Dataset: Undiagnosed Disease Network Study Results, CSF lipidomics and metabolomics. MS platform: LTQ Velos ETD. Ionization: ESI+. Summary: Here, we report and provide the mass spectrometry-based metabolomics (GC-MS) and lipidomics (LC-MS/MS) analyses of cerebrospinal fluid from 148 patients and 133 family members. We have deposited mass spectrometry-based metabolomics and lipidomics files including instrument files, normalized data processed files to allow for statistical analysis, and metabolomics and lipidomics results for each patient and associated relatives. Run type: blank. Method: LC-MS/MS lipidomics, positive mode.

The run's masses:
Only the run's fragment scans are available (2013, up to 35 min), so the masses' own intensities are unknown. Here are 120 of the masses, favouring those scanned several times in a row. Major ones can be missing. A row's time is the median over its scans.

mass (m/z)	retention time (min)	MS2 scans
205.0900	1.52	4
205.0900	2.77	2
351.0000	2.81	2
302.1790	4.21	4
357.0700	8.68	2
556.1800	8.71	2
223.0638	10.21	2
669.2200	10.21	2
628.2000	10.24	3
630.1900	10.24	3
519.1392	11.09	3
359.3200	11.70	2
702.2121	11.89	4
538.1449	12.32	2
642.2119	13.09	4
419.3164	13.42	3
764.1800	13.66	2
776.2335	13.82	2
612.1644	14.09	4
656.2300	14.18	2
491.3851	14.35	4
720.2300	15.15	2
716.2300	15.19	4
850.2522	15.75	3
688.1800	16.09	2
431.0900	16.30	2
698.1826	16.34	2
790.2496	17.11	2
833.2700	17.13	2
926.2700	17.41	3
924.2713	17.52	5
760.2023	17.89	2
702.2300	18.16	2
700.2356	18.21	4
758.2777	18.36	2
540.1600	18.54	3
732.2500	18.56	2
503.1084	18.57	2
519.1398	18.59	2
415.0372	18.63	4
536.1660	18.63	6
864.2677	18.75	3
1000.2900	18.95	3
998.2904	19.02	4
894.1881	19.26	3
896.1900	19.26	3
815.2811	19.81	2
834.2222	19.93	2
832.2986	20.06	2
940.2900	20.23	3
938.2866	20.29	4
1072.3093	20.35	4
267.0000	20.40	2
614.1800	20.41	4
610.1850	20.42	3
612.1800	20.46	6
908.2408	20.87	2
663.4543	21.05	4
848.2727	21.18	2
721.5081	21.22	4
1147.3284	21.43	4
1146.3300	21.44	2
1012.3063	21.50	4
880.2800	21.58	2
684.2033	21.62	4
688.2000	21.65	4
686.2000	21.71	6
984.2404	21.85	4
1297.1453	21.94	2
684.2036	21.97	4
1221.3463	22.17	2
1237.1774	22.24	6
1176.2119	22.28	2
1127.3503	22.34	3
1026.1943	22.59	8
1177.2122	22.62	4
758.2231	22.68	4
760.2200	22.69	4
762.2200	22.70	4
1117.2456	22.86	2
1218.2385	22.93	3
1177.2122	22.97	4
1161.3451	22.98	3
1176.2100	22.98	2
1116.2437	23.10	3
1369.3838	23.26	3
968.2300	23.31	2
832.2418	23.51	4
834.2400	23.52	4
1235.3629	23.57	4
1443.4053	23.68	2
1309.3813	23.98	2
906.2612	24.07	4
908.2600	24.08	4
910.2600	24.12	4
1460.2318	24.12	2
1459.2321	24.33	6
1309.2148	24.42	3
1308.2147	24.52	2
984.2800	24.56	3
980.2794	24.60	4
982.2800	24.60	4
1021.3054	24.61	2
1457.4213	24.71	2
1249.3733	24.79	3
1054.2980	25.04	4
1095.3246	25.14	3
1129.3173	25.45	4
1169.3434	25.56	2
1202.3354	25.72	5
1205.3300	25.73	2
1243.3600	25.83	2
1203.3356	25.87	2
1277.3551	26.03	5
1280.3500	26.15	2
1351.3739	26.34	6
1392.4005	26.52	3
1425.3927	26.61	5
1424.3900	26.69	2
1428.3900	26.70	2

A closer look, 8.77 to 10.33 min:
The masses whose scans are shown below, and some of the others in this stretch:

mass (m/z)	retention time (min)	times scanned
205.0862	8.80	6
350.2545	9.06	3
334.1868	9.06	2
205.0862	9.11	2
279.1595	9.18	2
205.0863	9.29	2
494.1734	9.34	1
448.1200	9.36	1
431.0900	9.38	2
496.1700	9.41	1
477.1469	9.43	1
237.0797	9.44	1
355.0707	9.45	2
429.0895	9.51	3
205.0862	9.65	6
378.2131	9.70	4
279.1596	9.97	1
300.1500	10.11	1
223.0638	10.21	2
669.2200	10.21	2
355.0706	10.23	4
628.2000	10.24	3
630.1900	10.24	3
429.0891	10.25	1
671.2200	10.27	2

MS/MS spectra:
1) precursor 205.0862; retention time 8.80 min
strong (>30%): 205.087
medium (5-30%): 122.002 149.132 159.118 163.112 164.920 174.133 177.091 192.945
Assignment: Tentative composition C12H13O3+. A better scan would help confirm this.

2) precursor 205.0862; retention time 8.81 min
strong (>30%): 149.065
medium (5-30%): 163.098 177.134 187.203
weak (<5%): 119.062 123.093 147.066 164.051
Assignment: Tentative composition C12H13O3+. A better scan would help confirm this. Much of the strong signal is not assigned to this ion.

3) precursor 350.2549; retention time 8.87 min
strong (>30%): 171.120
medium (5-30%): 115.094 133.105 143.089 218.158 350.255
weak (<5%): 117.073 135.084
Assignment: Ranked ion formulas (unconfirmed): C18H40NOS2+, score 0.13.

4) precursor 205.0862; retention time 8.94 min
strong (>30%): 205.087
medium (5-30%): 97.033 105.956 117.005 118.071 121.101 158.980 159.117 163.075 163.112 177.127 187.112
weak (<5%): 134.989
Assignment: Tentative composition C12H13O3+. A better scan would help confirm this.

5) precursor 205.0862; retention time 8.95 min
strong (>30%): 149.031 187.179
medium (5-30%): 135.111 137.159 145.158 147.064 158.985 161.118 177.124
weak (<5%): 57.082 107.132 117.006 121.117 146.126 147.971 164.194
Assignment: Tentative composition C12H13O3+. A better scan would help confirm this. Much of the strong signal is not assigned to this ion.

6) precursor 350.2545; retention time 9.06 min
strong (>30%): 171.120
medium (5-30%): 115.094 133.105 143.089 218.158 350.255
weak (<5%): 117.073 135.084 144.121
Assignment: Ranked ion formulas (unconfirmed): C18H40NOS2+, score 0.10.

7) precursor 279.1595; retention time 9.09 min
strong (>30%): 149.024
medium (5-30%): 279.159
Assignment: Likely formula C16H22O4 ([M+H]+, ion C16H23O4+). (p = 0.84). Class: Benzene and substituted derivatives.
Peak assignments: 149.024 = C8H5O3+; 279.159 = C16H23O4+ precursor
Structure candidates for C16H22O4 [M+H]+, most likely first: 0.26 Diisobutyl phthalate, CC(C)COC(=O)c1ccccc1C(=O)OCC(C)C; 0.05 Octyl hydrogen phthalate, CCCCCCCCOC(=O)c1ccccc1C(=O)O; 0.05 Dibutyl phthalate, CCCCOC(=O)c1ccccc1C(=O)OCCCC; 0.64 none of these

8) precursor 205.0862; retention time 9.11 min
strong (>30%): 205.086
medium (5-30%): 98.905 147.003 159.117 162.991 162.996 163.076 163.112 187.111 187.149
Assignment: Tentative composition C12H13O3+. A better scan would help confirm this.

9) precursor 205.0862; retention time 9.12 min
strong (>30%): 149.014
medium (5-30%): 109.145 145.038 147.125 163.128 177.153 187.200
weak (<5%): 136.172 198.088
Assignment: Tentative composition C12H13O3+. A better scan would help confirm this. Much of the strong signal is not assigned to this ion.

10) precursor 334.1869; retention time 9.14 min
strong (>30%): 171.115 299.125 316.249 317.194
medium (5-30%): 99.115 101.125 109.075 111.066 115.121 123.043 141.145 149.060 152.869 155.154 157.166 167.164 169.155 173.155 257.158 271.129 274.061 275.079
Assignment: Small ions: 173.155 C10H21O2+, 155.154 C9H19N2+.

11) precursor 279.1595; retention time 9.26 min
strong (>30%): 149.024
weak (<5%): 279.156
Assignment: Likely formula C16H22O4 ([M+H]+, ion C16H23O4+). (p = 0.84).
Peak assignments: 149.024 = C8H5O3+
Structure candidates for C16H22O4 [M+H]+, most likely first: 0.26 Dibutyl phthalate, CCCCOC(=O)c1ccccc1C(=O)OCCCC; 0.06 Diisobutyl phthalate, CC(C)COC(=O)c1ccccc1C(=O)OCC(C)C; 0.05 Octyl hydrogen phthalate, CCCCCCCCOC(=O)c1ccccc1C(=O)O; 0.63 none of these

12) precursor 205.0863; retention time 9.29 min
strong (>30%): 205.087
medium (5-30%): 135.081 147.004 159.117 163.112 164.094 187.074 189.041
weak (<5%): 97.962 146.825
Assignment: Tentative composition C12H13O3+.

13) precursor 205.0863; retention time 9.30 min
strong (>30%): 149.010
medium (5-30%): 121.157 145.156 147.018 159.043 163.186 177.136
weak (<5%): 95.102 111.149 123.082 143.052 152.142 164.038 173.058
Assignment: Tentative composition C12H13O3+. A better scan would help confirm this. Much of the strong signal is not assigned to this ion.

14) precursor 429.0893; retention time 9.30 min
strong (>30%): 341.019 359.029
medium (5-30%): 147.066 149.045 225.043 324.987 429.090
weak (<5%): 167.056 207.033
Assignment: Reads as siloxane background ion. (p = 0.95)

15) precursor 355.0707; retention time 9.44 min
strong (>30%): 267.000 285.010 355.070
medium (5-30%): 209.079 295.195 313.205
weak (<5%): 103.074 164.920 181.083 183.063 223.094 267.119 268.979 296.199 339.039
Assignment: Reads as siloxane background ion. (p = 0.95)

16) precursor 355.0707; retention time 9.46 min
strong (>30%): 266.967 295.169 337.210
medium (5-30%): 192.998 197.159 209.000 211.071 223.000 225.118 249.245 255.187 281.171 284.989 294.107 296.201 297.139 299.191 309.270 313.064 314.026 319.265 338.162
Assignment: Reads as siloxane background ion. A better scan would help confirm this. (p = 0.93)

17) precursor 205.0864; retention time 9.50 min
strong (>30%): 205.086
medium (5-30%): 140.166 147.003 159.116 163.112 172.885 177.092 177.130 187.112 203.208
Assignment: Tentative composition C12H13O3+. A better scan would help confirm this.

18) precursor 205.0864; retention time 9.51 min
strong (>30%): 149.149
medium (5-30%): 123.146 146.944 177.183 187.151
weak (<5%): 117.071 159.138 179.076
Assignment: Ion formula C12H13O3+; adduct and structure open. A better scan would help confirm this. Much of the strong signal is not assigned to this ion.

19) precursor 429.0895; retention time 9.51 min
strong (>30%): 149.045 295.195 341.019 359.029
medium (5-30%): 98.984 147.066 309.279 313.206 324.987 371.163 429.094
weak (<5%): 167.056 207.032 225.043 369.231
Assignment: Reads as siloxane background ion. (p = 0.95)

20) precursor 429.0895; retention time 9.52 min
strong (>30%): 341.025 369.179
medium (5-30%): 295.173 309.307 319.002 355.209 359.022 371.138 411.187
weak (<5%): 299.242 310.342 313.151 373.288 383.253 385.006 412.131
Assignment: Reads as siloxane background ion. A better scan would help confirm this. (p = 0.93)

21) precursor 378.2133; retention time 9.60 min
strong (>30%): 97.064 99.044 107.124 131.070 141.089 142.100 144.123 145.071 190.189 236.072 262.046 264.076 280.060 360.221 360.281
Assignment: Tentative composition C17H32NO8+. This spectrum alone may not be enough to confirm it.

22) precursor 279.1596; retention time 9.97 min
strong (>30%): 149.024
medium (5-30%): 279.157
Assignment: Likely formula C16H22O4 ([M+H]+, ion C16H23O4+). (p = 0.85).
Peak assignments: 149.024 = C8H5O3+; 279.157 = C16H23O4+ precursor
Structure candidates for C16H22O4 [M+H]+, most likely first: 0.26 Diisobutyl phthalate, CC(C)COC(=O)c1ccccc1C(=O)OCC(C)C; 0.05 Octyl hydrogen phthalate, CCCCCCCCOC(=O)c1ccccc1C(=O)O; 0.05 Dibutyl phthalate, CCCCOC(=O)c1ccccc1C(=O)OCCCC; 0.64 none of these

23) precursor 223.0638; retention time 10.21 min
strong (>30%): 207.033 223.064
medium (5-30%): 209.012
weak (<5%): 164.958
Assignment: Reads as siloxane background ion. (p = 0.95)

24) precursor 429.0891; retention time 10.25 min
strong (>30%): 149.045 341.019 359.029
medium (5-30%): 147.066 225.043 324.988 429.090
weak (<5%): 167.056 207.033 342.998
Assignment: Reads as siloxane background ion. (p = 0.95)

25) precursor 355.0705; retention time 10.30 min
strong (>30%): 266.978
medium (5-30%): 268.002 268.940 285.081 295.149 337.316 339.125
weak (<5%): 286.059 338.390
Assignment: Reads as siloxane background ion. A better scan would help confirm this. (p = 0.93)

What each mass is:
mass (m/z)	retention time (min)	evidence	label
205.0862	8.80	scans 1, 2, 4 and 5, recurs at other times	tentatively C12H13O3+ (perhaps background, or a peak's tail)
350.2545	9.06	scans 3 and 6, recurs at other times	not assigned (perhaps background, or a peak's tail)
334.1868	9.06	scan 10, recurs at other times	not assigned (perhaps background, or a peak's tail)
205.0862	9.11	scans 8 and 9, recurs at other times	tentatively C12H13O3+ (perhaps background, or a peak's tail)
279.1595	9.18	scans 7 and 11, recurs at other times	probably C16H22O4 [M+H]+ (perhaps background, or a peak's tail)
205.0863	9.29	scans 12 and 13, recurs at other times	tentatively C12H13O3+ (perhaps background, or a peak's tail)
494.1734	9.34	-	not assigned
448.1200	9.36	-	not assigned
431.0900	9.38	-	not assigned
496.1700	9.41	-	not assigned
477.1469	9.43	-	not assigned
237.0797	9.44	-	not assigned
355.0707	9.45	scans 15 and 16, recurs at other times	probably a siloxane background ion (perhaps background, or a peak's tail)
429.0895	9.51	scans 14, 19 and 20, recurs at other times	probably a siloxane background ion (perhaps background, or a peak's tail)
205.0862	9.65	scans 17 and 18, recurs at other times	tentatively C12H13O3+ (perhaps background, or a peak's tail)
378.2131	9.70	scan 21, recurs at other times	tentatively C17H32NO8+ (perhaps background, or a peak's tail)
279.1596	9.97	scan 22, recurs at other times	probably C16H22O4 [M+H]+ (perhaps background, or a peak's tail)
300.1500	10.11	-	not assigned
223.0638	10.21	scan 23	probably a siloxane background ion
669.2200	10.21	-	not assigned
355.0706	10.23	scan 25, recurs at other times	probably a siloxane background ion (perhaps background, or a peak's tail)
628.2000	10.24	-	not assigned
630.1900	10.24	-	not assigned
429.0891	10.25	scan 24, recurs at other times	probably a siloxane background ion (perhaps background, or a peak's tail)
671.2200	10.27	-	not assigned